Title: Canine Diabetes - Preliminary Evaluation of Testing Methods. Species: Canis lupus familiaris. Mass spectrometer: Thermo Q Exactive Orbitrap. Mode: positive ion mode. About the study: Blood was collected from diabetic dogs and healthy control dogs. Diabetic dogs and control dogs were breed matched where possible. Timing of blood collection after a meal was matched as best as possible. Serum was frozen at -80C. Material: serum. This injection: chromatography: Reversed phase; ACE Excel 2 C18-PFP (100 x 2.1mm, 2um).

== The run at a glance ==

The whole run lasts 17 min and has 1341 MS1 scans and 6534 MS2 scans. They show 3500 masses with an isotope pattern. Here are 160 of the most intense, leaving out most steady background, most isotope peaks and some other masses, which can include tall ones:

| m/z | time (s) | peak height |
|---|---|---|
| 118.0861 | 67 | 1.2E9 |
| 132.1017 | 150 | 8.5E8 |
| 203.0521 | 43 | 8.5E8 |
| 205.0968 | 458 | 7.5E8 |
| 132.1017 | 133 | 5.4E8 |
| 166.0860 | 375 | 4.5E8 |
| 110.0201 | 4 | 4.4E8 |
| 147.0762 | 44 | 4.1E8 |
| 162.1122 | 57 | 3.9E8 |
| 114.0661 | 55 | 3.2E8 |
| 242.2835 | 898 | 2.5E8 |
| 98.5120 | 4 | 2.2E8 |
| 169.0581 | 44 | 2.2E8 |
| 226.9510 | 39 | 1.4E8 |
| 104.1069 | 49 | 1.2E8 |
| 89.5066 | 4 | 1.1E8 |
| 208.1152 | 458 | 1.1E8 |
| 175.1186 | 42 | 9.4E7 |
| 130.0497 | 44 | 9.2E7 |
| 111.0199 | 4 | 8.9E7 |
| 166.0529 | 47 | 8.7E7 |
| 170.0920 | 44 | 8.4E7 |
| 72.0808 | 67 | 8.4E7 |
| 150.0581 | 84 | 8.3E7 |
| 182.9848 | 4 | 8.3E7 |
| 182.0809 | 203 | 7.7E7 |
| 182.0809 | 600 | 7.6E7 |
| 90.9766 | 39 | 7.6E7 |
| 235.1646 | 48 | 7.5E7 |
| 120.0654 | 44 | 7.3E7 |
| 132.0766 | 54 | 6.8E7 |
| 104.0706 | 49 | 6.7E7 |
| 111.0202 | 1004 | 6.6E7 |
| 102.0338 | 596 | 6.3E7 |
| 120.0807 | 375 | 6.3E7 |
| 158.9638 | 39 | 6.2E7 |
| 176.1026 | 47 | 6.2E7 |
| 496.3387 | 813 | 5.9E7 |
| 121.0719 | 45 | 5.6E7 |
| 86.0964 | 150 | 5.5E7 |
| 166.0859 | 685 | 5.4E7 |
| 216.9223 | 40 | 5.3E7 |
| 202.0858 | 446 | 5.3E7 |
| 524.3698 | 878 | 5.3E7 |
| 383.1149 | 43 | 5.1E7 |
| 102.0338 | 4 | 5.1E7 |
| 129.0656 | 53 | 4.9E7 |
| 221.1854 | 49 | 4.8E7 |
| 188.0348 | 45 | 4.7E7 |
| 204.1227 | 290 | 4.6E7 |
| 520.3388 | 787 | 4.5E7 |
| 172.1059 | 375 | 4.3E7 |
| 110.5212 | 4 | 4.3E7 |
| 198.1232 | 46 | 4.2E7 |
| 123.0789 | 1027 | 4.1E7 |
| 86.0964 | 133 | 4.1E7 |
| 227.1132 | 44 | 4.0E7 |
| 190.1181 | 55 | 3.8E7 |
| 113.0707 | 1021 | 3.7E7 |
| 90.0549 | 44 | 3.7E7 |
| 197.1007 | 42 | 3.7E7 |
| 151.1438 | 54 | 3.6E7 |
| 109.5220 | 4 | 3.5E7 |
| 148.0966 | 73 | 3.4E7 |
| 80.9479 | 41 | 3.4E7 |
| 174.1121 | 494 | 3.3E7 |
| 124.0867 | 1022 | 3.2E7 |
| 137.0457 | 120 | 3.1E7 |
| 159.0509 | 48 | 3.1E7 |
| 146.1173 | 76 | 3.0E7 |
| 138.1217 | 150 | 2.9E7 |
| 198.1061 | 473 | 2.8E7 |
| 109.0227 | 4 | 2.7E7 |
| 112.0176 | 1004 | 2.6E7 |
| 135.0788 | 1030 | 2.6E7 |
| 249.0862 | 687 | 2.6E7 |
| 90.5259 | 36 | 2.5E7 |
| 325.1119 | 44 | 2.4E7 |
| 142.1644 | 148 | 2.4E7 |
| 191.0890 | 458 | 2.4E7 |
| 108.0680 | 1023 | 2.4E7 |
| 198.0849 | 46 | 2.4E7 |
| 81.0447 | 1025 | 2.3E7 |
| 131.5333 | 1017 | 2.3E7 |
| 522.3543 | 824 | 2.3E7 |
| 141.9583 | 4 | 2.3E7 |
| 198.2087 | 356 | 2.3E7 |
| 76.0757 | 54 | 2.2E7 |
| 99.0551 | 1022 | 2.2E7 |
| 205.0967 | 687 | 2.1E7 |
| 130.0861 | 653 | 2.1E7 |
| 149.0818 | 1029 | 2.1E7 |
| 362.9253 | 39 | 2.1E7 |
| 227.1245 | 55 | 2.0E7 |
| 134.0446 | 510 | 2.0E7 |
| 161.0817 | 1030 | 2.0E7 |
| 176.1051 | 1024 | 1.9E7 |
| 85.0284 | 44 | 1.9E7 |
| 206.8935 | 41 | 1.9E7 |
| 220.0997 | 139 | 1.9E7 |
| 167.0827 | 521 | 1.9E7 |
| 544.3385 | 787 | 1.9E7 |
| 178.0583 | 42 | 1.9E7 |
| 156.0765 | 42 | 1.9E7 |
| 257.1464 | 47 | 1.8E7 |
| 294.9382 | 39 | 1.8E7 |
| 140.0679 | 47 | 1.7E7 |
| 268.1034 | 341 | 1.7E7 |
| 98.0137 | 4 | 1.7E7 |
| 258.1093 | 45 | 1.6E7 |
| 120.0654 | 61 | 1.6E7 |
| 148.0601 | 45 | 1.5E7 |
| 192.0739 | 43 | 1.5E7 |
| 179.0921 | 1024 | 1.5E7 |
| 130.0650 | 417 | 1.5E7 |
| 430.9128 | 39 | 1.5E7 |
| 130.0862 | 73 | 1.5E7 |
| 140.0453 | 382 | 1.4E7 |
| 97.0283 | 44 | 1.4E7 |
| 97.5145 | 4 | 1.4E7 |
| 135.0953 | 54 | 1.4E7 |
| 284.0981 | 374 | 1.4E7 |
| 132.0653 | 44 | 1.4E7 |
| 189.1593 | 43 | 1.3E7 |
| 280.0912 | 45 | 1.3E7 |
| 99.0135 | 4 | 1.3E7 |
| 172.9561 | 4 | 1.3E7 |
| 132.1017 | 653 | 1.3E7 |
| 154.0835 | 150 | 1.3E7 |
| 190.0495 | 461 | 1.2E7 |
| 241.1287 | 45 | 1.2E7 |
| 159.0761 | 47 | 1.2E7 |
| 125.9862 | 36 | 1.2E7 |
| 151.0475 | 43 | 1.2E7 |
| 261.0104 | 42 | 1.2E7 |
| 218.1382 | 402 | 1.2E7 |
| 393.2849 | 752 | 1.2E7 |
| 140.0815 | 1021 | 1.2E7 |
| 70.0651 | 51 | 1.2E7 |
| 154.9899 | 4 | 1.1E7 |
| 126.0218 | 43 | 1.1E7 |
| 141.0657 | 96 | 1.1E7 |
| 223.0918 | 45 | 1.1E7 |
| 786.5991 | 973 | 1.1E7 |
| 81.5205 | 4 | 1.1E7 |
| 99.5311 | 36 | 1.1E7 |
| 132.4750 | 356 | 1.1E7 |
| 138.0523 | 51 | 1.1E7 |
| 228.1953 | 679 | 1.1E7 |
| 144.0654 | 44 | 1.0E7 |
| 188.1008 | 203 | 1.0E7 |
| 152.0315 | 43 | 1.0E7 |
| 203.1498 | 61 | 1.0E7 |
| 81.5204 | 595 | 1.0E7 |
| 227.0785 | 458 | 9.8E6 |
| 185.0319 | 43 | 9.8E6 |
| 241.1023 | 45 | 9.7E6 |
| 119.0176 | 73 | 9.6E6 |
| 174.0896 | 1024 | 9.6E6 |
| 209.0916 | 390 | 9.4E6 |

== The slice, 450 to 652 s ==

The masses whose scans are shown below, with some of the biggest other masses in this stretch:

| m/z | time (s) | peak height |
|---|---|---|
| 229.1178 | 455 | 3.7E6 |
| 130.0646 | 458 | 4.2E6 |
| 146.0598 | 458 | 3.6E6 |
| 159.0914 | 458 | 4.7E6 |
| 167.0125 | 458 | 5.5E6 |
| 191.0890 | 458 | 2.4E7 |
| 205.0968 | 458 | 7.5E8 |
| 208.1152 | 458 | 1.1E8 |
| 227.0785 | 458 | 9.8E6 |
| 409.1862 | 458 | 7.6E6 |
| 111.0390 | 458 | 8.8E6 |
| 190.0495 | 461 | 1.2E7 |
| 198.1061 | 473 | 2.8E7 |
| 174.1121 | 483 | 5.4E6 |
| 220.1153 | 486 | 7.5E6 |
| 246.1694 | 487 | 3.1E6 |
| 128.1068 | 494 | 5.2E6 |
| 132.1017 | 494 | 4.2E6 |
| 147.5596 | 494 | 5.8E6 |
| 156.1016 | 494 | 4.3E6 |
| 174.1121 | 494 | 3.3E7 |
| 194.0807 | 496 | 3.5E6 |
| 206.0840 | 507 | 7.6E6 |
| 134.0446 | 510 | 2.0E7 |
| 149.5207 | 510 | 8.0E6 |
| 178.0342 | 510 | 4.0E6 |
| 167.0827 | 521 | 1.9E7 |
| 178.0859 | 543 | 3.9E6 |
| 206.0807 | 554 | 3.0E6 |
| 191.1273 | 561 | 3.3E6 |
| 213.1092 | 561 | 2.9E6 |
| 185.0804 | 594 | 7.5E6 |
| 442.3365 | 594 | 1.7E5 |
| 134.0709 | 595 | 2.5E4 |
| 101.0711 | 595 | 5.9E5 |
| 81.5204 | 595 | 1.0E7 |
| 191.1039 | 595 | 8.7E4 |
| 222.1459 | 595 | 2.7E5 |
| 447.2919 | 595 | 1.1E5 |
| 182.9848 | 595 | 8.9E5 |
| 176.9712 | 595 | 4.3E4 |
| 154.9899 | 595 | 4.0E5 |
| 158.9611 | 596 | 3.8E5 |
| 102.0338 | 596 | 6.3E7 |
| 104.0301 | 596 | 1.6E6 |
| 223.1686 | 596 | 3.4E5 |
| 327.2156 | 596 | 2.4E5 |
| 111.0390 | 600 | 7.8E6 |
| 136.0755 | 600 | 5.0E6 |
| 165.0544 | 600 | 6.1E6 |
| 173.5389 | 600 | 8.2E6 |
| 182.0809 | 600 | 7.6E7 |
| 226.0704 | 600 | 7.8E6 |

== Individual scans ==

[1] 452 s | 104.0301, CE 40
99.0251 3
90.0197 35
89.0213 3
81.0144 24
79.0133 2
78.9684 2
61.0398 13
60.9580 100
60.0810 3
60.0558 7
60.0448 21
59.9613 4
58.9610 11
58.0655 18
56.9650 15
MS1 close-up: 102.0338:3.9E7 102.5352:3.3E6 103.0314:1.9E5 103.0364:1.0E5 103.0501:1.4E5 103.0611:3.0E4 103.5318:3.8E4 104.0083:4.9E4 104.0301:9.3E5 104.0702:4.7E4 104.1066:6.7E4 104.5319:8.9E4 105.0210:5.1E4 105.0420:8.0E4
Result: No formula scored well. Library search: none.

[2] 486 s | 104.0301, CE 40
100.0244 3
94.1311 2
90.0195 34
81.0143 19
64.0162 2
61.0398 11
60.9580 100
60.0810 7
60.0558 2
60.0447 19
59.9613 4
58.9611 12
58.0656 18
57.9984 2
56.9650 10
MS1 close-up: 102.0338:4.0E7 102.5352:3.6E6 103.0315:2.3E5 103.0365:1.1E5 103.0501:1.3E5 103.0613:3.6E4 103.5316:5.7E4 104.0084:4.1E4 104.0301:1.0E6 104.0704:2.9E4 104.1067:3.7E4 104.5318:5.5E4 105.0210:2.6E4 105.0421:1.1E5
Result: No formula scored well. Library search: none.

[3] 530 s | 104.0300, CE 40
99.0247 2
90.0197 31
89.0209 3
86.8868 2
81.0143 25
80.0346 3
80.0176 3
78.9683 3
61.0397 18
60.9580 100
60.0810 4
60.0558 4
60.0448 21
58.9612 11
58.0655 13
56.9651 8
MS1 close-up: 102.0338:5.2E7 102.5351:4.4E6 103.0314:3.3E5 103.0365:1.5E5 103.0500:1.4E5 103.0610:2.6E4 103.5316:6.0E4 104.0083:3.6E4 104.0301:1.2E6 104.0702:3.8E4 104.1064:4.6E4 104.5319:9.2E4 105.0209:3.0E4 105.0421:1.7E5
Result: No formula scored well. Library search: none.

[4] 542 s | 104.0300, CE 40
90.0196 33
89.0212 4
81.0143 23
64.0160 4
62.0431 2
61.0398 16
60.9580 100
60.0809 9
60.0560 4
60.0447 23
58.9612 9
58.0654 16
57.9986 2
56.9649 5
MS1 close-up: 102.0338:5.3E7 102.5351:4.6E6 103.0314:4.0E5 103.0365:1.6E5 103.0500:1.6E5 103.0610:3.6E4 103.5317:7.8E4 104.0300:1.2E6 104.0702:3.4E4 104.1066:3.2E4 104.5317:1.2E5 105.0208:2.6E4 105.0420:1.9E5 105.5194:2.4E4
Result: No formula scored well. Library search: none.

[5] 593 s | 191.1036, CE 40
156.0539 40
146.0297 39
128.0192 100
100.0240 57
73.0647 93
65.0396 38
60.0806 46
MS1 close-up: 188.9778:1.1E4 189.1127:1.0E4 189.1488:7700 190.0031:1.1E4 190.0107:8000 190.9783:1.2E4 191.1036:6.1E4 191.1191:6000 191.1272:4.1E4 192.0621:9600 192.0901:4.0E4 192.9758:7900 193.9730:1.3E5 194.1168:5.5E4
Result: Ion formula probably C10H16NaO2+. Another ion of the same compound would help confirm this. Much of the strong signal is not assigned to this ion.

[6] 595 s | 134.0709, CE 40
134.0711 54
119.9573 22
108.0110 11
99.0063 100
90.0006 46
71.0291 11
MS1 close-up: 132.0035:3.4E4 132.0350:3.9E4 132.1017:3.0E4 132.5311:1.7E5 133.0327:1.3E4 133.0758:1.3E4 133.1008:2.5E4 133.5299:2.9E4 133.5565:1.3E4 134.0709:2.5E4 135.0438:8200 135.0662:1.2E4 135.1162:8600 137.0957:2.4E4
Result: Ion formula probably C7H8N3+. Much of the strong signal is not assigned to this ion. The spectrum may be mixed.

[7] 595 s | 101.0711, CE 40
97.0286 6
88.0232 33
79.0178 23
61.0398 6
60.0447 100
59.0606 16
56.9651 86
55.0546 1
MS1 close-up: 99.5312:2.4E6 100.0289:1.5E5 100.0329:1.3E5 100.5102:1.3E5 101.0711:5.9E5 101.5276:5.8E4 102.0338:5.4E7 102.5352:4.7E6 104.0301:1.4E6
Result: Ion formula probably C4H9N2O+. A better scan would help confirm this. Much of the strong signal is not assigned to this ion.

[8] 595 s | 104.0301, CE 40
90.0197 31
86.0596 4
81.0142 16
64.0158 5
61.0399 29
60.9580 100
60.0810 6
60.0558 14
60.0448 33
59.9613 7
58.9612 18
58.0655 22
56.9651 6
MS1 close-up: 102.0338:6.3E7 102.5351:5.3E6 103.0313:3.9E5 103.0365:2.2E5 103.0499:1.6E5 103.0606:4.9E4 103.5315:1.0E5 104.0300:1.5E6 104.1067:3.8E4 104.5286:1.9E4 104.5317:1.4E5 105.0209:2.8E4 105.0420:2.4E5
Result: No formula scored well. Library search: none.

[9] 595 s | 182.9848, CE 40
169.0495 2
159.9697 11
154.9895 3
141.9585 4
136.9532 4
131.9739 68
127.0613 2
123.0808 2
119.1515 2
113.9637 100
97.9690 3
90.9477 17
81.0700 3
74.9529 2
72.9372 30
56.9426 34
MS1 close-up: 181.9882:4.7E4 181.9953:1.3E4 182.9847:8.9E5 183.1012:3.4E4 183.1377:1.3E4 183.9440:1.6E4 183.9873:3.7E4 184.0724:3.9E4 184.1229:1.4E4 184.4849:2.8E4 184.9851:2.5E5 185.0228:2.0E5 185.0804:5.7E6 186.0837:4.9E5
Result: Likely inorganic or metal-containing ion.

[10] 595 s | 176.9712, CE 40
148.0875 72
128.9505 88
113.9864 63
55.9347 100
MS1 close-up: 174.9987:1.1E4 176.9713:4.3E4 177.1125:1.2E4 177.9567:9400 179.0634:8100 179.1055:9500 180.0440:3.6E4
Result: Ion formula probably C3H7Cl2O4+. Much of the strong signal is not assigned to this ion.

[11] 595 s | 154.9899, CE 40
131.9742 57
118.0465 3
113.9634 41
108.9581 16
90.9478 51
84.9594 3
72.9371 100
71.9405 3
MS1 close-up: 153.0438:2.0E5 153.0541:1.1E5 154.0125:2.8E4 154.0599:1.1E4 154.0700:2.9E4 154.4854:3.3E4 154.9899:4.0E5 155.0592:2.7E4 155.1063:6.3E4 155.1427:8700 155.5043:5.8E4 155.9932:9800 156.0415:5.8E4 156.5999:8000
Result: Likely inorganic or metal-containing ion.

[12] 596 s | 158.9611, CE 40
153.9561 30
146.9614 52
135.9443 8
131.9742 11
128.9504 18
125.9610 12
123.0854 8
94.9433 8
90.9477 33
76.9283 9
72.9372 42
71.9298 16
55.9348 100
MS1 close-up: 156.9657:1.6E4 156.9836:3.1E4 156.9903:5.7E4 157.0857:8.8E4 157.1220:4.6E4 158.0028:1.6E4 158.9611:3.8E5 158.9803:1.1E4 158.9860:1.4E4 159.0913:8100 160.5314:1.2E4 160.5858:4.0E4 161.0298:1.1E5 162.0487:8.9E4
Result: Likely inorganic or metal-containing ion.

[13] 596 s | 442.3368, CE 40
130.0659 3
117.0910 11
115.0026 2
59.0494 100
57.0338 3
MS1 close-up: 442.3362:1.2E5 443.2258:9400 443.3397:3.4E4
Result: [M+NH4]+ of C21H44O8; best candidate, uncertain: PPG (7), CC(O)COC(C)COC(C)COC(C)COC(C)COC(C)COC(C)CO.
Chance of each structure for C21H44O8 [M+NH4]+: PPG (7), CC(O)COC(C)COC(C)COC(C)COC(C)COC(C)COC(C)CO, p=0.64 | not listed, p=0.36
Peak assignments: 59.0494 = C3H7O+ | 117.0910 = C6H13O2+

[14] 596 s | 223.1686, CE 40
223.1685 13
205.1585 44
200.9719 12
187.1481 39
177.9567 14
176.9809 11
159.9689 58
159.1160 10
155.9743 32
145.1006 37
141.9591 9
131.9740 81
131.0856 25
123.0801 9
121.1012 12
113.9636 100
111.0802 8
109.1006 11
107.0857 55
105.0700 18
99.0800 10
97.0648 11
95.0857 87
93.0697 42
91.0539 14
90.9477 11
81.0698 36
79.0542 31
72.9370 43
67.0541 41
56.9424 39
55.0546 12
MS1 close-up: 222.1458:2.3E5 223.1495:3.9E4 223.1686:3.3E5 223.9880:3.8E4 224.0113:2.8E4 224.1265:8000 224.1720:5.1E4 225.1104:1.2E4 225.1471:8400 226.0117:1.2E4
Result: Likely formula C14H22O2 ([M+H]+, ion C14H23O2+).
Chance of each structure for C14H22O2 [M+H]+: 1-[2-(1-hydroxycyclohexyl)ethynyl]cyclohexan-1-ol, OC1(C#CC2(O)CCCCC2)CCCCC1, p=0.10 | 2-[2-(2-oxocyclohexyl)ethyl]cyclohexan-1-one, O=C1CCCCC1CCC1CCCCC1=O, p=0.03 | not listed, p=0.87
Peak assignments: 55.0546 = C4H7+ | 67.0541 = C5H7+ | 79.0542 = C6H7+ | 81.0698 = C6H9+ | 91.0539 = C7H7+ | 93.0697 = C7H9+ | 95.0857 = C7H11+ | 97.0648 = C6H9O+ | 99.0800 = C6H11O+ | 105.0700 = C8H9+ | 107.0857 = C8H11+ | 109.1006 = C8H13+ | 111.0802 = C7H11O+ | 121.1012 = C9H13+ | 123.0801 = C8H11O+ | 145.1006 = C11H13+ | 159.1160 = C12H15+ | 187.1481 = C14H19+ | 205.1585 = C14H21O+ | 223.1685 = C14H23O2+ (precursor)

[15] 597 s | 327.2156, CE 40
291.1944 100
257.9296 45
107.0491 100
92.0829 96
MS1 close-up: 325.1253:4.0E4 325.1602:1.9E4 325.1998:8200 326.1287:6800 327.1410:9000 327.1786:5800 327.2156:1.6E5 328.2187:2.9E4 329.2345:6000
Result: Ion formula C18H31O5+; adduct and structure open. A better scan would help confirm this.
Peak assignments: 107.0491 = C7H7O+ | 291.1944 = C18H27O3+

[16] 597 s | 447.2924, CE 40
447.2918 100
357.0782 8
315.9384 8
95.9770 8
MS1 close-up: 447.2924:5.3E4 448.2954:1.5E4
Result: Elutes with scan 13, and together they fit one molecule, C21H44O8, as [M+NH4]+ there and [M+Na]+ here. The ion is then C21H44NaO8+.

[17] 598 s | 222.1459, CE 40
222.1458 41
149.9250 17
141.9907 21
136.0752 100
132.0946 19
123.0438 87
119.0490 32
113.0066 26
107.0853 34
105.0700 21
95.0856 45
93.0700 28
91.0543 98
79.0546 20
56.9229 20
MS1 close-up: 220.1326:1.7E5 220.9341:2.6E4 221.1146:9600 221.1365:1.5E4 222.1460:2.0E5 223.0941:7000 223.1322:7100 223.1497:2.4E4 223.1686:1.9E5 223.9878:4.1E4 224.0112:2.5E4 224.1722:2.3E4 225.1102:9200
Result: Ion formula probably C11H21NNaO2+. Another ion of the same compound would help confirm this.

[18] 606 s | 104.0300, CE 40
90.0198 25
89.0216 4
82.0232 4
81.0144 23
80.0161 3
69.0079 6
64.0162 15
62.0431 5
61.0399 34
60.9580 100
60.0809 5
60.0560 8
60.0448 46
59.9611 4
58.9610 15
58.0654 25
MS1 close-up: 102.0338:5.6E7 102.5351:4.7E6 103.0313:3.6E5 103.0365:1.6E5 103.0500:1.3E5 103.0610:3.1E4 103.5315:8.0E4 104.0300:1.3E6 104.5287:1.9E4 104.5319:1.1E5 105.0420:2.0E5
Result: No formula scored well. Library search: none.

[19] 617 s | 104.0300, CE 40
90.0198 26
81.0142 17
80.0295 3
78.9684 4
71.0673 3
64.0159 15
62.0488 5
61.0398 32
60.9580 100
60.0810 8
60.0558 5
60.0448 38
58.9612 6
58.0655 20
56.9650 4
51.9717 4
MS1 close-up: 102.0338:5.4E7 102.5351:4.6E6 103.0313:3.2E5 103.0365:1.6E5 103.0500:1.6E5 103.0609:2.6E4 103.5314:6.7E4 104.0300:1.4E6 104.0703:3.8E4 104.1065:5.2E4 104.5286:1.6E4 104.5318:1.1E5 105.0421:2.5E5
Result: No formula scored well. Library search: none.

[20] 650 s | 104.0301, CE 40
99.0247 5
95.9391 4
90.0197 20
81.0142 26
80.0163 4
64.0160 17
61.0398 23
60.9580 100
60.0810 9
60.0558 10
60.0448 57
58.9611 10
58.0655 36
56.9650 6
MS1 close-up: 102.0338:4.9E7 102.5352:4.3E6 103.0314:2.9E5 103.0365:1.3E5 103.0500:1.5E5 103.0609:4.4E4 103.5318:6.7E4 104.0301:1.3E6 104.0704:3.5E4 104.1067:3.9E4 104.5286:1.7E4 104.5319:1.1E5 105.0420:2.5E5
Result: No formula scored well. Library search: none.

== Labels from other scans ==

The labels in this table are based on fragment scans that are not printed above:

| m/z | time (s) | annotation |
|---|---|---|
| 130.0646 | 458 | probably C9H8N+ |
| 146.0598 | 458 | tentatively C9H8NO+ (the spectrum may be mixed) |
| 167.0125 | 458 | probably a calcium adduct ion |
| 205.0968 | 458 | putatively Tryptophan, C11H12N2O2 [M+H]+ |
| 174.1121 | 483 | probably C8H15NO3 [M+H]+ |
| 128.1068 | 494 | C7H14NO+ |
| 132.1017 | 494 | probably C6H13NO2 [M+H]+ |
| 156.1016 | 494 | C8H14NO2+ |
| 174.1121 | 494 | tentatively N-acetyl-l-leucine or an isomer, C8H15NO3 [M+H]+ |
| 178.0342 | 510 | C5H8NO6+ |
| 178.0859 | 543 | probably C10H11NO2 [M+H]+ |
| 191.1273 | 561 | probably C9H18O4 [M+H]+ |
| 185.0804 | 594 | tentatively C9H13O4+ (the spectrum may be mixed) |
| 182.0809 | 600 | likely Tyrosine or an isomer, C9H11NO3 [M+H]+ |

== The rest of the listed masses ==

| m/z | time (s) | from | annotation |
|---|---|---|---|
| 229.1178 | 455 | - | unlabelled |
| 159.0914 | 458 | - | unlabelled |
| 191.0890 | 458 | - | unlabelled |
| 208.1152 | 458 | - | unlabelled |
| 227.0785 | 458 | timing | probably [M+Na]+ of the molecule that gives 205.0968 (putatively Tryptophan) |
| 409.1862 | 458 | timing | probably [2M+H]+ of the molecule that gives 205.0968 (putatively Tryptophan) |
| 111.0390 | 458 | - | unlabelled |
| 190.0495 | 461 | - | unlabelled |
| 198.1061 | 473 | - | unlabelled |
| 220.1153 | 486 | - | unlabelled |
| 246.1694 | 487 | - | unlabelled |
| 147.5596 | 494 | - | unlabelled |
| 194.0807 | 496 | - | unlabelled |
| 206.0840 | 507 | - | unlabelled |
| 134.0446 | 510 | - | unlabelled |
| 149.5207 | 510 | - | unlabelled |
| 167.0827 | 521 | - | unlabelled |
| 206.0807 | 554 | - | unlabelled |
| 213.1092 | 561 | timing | probably [M+Na]+ of the molecule that gives 191.1273 (C9H18O4) |
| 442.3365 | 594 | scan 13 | tentatively PPG (7), C21H44O8 [M+NH4]+, usually a lab contaminant |
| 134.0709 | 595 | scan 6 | tentatively C7H8N3+ (the spectrum may be mixed) |
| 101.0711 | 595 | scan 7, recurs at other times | tentatively C4H9N2O+ (the spectrum may be mixed) (perhaps background, or a peak's tail) |
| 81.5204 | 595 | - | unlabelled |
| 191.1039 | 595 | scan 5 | tentatively C10H16NaO2+ (the spectrum may be mixed) |
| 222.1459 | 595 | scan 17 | tentatively C11H21NNaO2+ |
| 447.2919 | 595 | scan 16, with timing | probably [M+Na]+ of the molecule that gives 442.3365 (tentatively PPG (7)), usually a lab contaminant |
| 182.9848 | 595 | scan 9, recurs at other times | probably an inorganic or metal-containing ion (perhaps background, or a peak's tail) |
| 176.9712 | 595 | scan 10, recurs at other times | tentatively C3H7Cl2O4+ (the spectrum may be mixed) (perhaps background, or a peak's tail) |
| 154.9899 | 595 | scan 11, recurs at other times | probably an inorganic or metal-containing ion (perhaps background, or a peak's tail) |
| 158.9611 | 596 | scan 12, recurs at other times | probably an inorganic or metal-containing ion (perhaps background, or a peak's tail) |
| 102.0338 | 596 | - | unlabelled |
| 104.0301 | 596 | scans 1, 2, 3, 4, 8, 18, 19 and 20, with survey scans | probably an isotope peak of 102.0338 |
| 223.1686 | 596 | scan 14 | probably C14H22O2 [M+H]+ |
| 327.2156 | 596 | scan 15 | probably C18H31O5+ |
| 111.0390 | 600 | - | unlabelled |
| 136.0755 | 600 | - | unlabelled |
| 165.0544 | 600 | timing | probably [M+H-NH3]+ of the molecule that gives 182.0809 (likely Tyrosine or an isomer) |
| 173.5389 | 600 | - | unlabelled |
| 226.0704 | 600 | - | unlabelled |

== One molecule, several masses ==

- At 458 s, 3 masses probably come from one molecule, putatively Tryptophan (C11H12N2O2): 205.0968 [M+H]+, 227.0785 [M+Na]+ and 409.1862 [2M+H]+.
- At 561 s, 2 masses probably come from one molecule, C9H18O4: 191.1273 [M+H]+ and 213.1092 [M+Na]+.
- At 594 s, 2 masses probably come from one molecule, tentatively PPG (7) (C21H44O8), usually a lab contaminant: 442.3365 [M+NH4]+ and 447.2919 [M+Na]+.
- At 600 s, 2 masses probably come from one molecule, likely Tyrosine or an isomer (C9H11NO3): 182.0809 [M+H]+ and 165.0544 [M+H-NH3]+.